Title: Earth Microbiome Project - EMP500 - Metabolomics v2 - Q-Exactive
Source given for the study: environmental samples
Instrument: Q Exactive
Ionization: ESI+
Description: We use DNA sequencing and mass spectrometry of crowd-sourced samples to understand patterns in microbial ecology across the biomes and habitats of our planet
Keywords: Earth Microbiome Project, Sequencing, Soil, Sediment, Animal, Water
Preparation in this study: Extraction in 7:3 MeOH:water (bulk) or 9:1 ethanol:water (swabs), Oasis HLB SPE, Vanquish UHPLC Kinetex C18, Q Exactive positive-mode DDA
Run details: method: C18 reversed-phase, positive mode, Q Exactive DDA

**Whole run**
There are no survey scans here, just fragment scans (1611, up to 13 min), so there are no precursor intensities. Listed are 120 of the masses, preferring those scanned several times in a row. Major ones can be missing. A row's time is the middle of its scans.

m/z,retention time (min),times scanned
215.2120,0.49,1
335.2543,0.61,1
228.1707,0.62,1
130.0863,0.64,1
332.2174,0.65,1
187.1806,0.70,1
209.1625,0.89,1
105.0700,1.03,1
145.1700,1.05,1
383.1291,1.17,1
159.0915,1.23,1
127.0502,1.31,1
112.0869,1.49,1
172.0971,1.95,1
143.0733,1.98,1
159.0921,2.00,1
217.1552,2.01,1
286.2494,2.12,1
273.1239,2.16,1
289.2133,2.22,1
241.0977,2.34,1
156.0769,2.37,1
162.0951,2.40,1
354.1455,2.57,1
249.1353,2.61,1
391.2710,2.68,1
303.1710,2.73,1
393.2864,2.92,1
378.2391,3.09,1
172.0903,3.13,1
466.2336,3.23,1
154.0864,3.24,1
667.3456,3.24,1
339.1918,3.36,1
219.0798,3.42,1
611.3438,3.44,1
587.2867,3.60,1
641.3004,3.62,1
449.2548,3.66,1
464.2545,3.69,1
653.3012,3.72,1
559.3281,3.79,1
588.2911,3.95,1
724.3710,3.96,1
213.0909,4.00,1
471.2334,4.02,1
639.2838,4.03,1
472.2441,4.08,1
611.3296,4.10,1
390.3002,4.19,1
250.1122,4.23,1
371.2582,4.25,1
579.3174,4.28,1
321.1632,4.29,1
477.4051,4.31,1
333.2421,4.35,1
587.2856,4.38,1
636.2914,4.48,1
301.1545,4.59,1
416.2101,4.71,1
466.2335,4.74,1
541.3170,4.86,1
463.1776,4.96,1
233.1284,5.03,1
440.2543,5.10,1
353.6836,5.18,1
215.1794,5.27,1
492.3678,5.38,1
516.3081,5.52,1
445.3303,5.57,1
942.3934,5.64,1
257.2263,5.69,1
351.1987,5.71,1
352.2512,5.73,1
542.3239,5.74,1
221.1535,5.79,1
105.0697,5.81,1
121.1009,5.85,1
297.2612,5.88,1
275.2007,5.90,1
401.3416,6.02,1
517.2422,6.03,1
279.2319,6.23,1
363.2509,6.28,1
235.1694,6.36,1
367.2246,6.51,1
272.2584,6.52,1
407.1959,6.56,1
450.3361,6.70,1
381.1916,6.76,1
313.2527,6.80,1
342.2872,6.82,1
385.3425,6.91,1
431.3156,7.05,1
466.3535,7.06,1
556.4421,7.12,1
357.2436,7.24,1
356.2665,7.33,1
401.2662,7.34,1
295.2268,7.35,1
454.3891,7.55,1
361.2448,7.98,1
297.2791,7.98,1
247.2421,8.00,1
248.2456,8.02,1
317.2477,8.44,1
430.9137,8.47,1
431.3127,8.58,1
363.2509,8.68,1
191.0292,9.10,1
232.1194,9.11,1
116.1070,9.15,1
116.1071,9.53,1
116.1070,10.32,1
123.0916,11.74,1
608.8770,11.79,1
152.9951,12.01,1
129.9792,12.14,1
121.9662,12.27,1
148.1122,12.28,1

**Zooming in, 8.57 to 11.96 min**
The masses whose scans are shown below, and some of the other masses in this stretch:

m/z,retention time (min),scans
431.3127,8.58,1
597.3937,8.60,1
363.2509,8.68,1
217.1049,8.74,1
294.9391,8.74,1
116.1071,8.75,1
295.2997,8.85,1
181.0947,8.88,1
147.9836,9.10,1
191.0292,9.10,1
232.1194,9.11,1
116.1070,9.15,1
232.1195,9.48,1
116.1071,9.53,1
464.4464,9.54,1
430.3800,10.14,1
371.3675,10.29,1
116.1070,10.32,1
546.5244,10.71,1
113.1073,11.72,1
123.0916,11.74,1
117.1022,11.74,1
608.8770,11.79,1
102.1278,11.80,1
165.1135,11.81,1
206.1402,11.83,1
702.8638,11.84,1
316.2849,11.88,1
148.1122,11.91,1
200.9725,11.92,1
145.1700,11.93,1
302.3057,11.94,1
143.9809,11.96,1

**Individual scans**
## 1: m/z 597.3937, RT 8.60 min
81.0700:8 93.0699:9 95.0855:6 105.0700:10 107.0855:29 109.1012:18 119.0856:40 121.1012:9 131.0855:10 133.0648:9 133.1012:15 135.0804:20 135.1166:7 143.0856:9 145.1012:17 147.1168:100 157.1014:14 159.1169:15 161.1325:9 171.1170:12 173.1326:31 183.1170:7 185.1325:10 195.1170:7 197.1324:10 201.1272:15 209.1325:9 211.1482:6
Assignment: The ion is C40H53O4+.
Assigned peaks:
81.0700 C6H9+
93.0699 C7H9+
95.0855 C7H11+
105.0700 C8H9+
107.0855 C8H11+
109.1012 C8H13+
119.0856 C9H11+
121.1012 C9H13+
131.0855 C10H11+
133.0648 C9H9O+
133.1012 C10H13+
135.0804 C9H11O+
135.1166 C10H15+
143.0856 C11H11+
145.1012 C11H13+
147.1168 C11H15+
157.1014 C12H13+
159.1169 C12H15+
161.1325 C12H17+
171.1170 C13H15+
173.1326 C13H17+
183.1170 C14H15+
185.1325 C14H17+
195.1170 C15H15+
197.1324 C15H17+
201.1272 C14H17O+
209.1325 C16H17+
211.1482 C16H19+

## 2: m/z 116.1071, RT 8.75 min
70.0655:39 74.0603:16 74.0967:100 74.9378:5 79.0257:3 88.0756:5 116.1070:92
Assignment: The ion is C6H14NO+.
Assigned peaks:
70.0655 C4H8N+ loss of C2H6O
74.0603 C3H8NO+ loss of C3H6
74.0967 C4H12N+ loss of C2H2O
88.0756 C4H10NO+ loss of C2H4
116.1070 C6H14NO+ (precursor)

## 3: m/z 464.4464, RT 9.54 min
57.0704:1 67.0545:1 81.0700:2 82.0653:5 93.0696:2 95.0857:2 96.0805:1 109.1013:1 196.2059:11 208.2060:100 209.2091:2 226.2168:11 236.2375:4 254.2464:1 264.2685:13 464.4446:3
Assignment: The ion is C30H58NO2+. Class: Sphingolipids.
Assigned peaks:
82.0653 C5H8N+
196.2059 C13H26N+
208.2060 C14H26N+
226.2168 C14H28NO+
264.2685 C18H34N+
464.4446 C30H58NO2+ (precursor)

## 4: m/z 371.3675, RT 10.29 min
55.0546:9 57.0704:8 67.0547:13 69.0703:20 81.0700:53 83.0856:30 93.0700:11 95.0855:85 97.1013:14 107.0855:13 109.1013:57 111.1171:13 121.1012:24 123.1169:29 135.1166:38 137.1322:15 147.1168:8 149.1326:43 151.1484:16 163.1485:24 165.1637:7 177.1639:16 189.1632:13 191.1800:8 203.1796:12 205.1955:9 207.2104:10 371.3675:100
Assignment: The ion is C27H47+.
Assigned peaks:
55.0546 C4H7+
57.0704 C4H9+
67.0547 C5H7+
69.0703 C5H9+
81.0700 C6H9+
83.0856 C6H11+
93.0700 C7H9+
95.0855 C7H11+
97.1013 C7H13+
107.0855 C8H11+
109.1013 C8H13+
111.1171 C8H15+
121.1012 C9H13+
123.1169 C9H15+
135.1166 C10H15+
137.1322 C10H17+
147.1168 C11H15+
149.1326 C11H17+
151.1484 C11H19+
163.1485 C12H19+
165.1637 C12H21+
177.1639 C13H21+ loss of C14H26
189.1632 C14H21+ loss of C13H26
191.1800 C14H23+ loss of C13H24
203.1796 C15H23+ loss of C12H24
205.1955 C15H25+ loss of C12H22
207.2104 C15H27+ loss of C12H20
371.3675 C27H47+ (precursor)

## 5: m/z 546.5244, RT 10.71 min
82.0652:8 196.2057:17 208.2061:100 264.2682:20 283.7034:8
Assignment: Likely the lipid Cer 36:2;O2 (C36H69NO3, [M+H-H2O]+).
Assigned peaks:
82.0652 C5H8N+
196.2057 C13H26N+
208.2061 C14H26N+
264.2682 C18H34N+

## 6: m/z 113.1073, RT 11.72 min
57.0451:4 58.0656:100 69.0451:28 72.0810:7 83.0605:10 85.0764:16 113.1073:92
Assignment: C6H13N2+; most likely C6H12N2 as [M+H]+. No structure assigned.
Assigned peaks:
58.0656 C3H8N+ loss of C3H5N
69.0451 C3H5N2+ loss of C3H8
72.0810 C4H10N+ loss of C2H3N
83.0605 C4H7N2+ loss of C2H6
85.0764 C4H9N2+ loss of C2H4
113.1073 C6H13N2+ (precursor)
Structure candidates for C6H13N2 [M]+, most likely first:
cyanomethyl-ethyl-dimethylazanium, CC[N+](C)(C)CC#N (0.15)
something else (0.85)

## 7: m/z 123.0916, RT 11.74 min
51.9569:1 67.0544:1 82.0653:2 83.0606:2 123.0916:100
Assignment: The ion is C7H11N2+.
Assigned peaks:
67.0544 C5H7+ loss of C2H4N2
82.0653 C5H8N+ loss of C2H3N
83.0606 C4H7N2+ loss of C3H4
123.0916 C7H11N2+ (precursor)

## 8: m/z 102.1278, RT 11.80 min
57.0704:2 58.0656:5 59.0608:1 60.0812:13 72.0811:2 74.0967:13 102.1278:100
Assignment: The ion is C6H16N+. Class: Organonitrogen compounds.
Assigned peaks:
57.0704 C4H9+ loss of C2H7N
58.0656 C3H8N+ loss of C3H8
60.0812 C3H10N+ loss of C3H6
72.0811 C4H10N+ loss of C2H6
74.0967 C4H12N+ loss of C2H4
102.1278 C6H16N+ (precursor)

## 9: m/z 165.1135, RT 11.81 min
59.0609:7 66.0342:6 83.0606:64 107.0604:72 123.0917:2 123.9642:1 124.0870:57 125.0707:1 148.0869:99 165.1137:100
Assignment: The ion is C8H13N4+.
Assigned peaks:
59.0609 C2H7N2+ loss of C6H6N2
66.0342 C4H4N+ loss of C4H9N3
83.0606 C4H7N2+ loss of C4H6N2
107.0604 C6H7N2+ loss of C2H6N2
124.0870 C6H10N3+ loss of C2H3N
148.0869 C8H10N3+ loss of NH3
165.1137 C8H13N4+ (precursor)

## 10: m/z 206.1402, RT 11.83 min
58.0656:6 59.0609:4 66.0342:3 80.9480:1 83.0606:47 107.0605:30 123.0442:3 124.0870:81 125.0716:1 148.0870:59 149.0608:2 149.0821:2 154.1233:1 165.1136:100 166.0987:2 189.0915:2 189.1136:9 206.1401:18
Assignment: The ion is C10H16N5+.
Assigned peaks:
58.0656 C3H8N+ loss of C7H8N4
59.0609 C2H7N2+ loss of C8H9N3
83.0606 C4H7N2+ loss of C6H9N3
107.0605 C6H7N2+ loss of C4H9N3
124.0870 C6H10N3+ loss of C4H6N2
148.0870 C8H10N3+ loss of C2H6N2
165.1136 C8H13N4+ loss of C2H3N
189.1136 C10H13N4+ loss of NH3
206.1401 C10H16N5+ (precursor)

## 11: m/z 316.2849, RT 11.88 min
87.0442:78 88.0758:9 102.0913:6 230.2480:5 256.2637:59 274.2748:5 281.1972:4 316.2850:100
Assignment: C18H38NO3+; most likely C18H37NO3 as [M+H]+. No structure assigned.
Assigned peaks:
87.0442 C4H7O2+
88.0758 C4H10NO+
102.0913 C5H12NO+
230.2480 C14H32NO+ loss of C4H6O2
256.2637 C16H34NO+ loss of C2H4O2
274.2748 C16H36NO2+ loss of C2H2O
316.2850 C18H38NO3+ (precursor)
Structure candidates for C18H37NO3 [M+H]+, most likely first:
2-[dodecyl(2-hydroxyethyl)amino]ethyl acetate, CCCCCCCCCCCCN(CCO)CCOC(C)=O (0.57)
something else (0.43)

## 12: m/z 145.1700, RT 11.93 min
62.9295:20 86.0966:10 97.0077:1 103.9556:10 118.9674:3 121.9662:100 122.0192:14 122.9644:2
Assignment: Ion formula probably C8H21N2+. This spectrum alone may not be enough to confirm it. Some main peaks are unassigned, so the spectrum may be mixed.

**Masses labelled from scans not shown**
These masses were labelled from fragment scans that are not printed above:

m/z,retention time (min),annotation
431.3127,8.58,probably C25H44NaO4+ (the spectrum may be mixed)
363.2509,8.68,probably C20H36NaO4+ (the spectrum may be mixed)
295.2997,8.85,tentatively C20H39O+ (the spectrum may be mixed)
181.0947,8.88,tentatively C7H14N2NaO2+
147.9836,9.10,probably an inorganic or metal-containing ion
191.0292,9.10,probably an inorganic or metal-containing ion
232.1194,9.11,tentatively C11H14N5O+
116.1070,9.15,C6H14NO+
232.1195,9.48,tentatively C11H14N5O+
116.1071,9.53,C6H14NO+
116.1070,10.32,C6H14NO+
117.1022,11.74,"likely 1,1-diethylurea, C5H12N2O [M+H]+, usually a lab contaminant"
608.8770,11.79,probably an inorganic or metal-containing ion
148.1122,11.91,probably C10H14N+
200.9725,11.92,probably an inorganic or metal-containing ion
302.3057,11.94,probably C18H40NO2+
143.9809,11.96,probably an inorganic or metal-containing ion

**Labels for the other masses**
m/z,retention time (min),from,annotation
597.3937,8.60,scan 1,C40H53O4+
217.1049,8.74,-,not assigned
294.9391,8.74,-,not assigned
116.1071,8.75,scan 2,C6H14NO+
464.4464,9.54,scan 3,C30H58NO2+
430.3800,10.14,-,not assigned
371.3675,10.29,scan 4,C27H47+
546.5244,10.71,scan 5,"likely Cer 36:2;O2, C36H69NO3 [M+H-H2O]+"
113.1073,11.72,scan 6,probably C6H12N2 [M+H]+
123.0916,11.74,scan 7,C7H11N2+
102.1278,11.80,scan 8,C6H16N+
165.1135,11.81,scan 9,C8H13N4+
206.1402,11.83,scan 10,C10H16N5+
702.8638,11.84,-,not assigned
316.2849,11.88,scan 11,probably C18H37NO3 [M+H]+
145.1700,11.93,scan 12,tentatively C8H21N2+ (the spectrum may be mixed)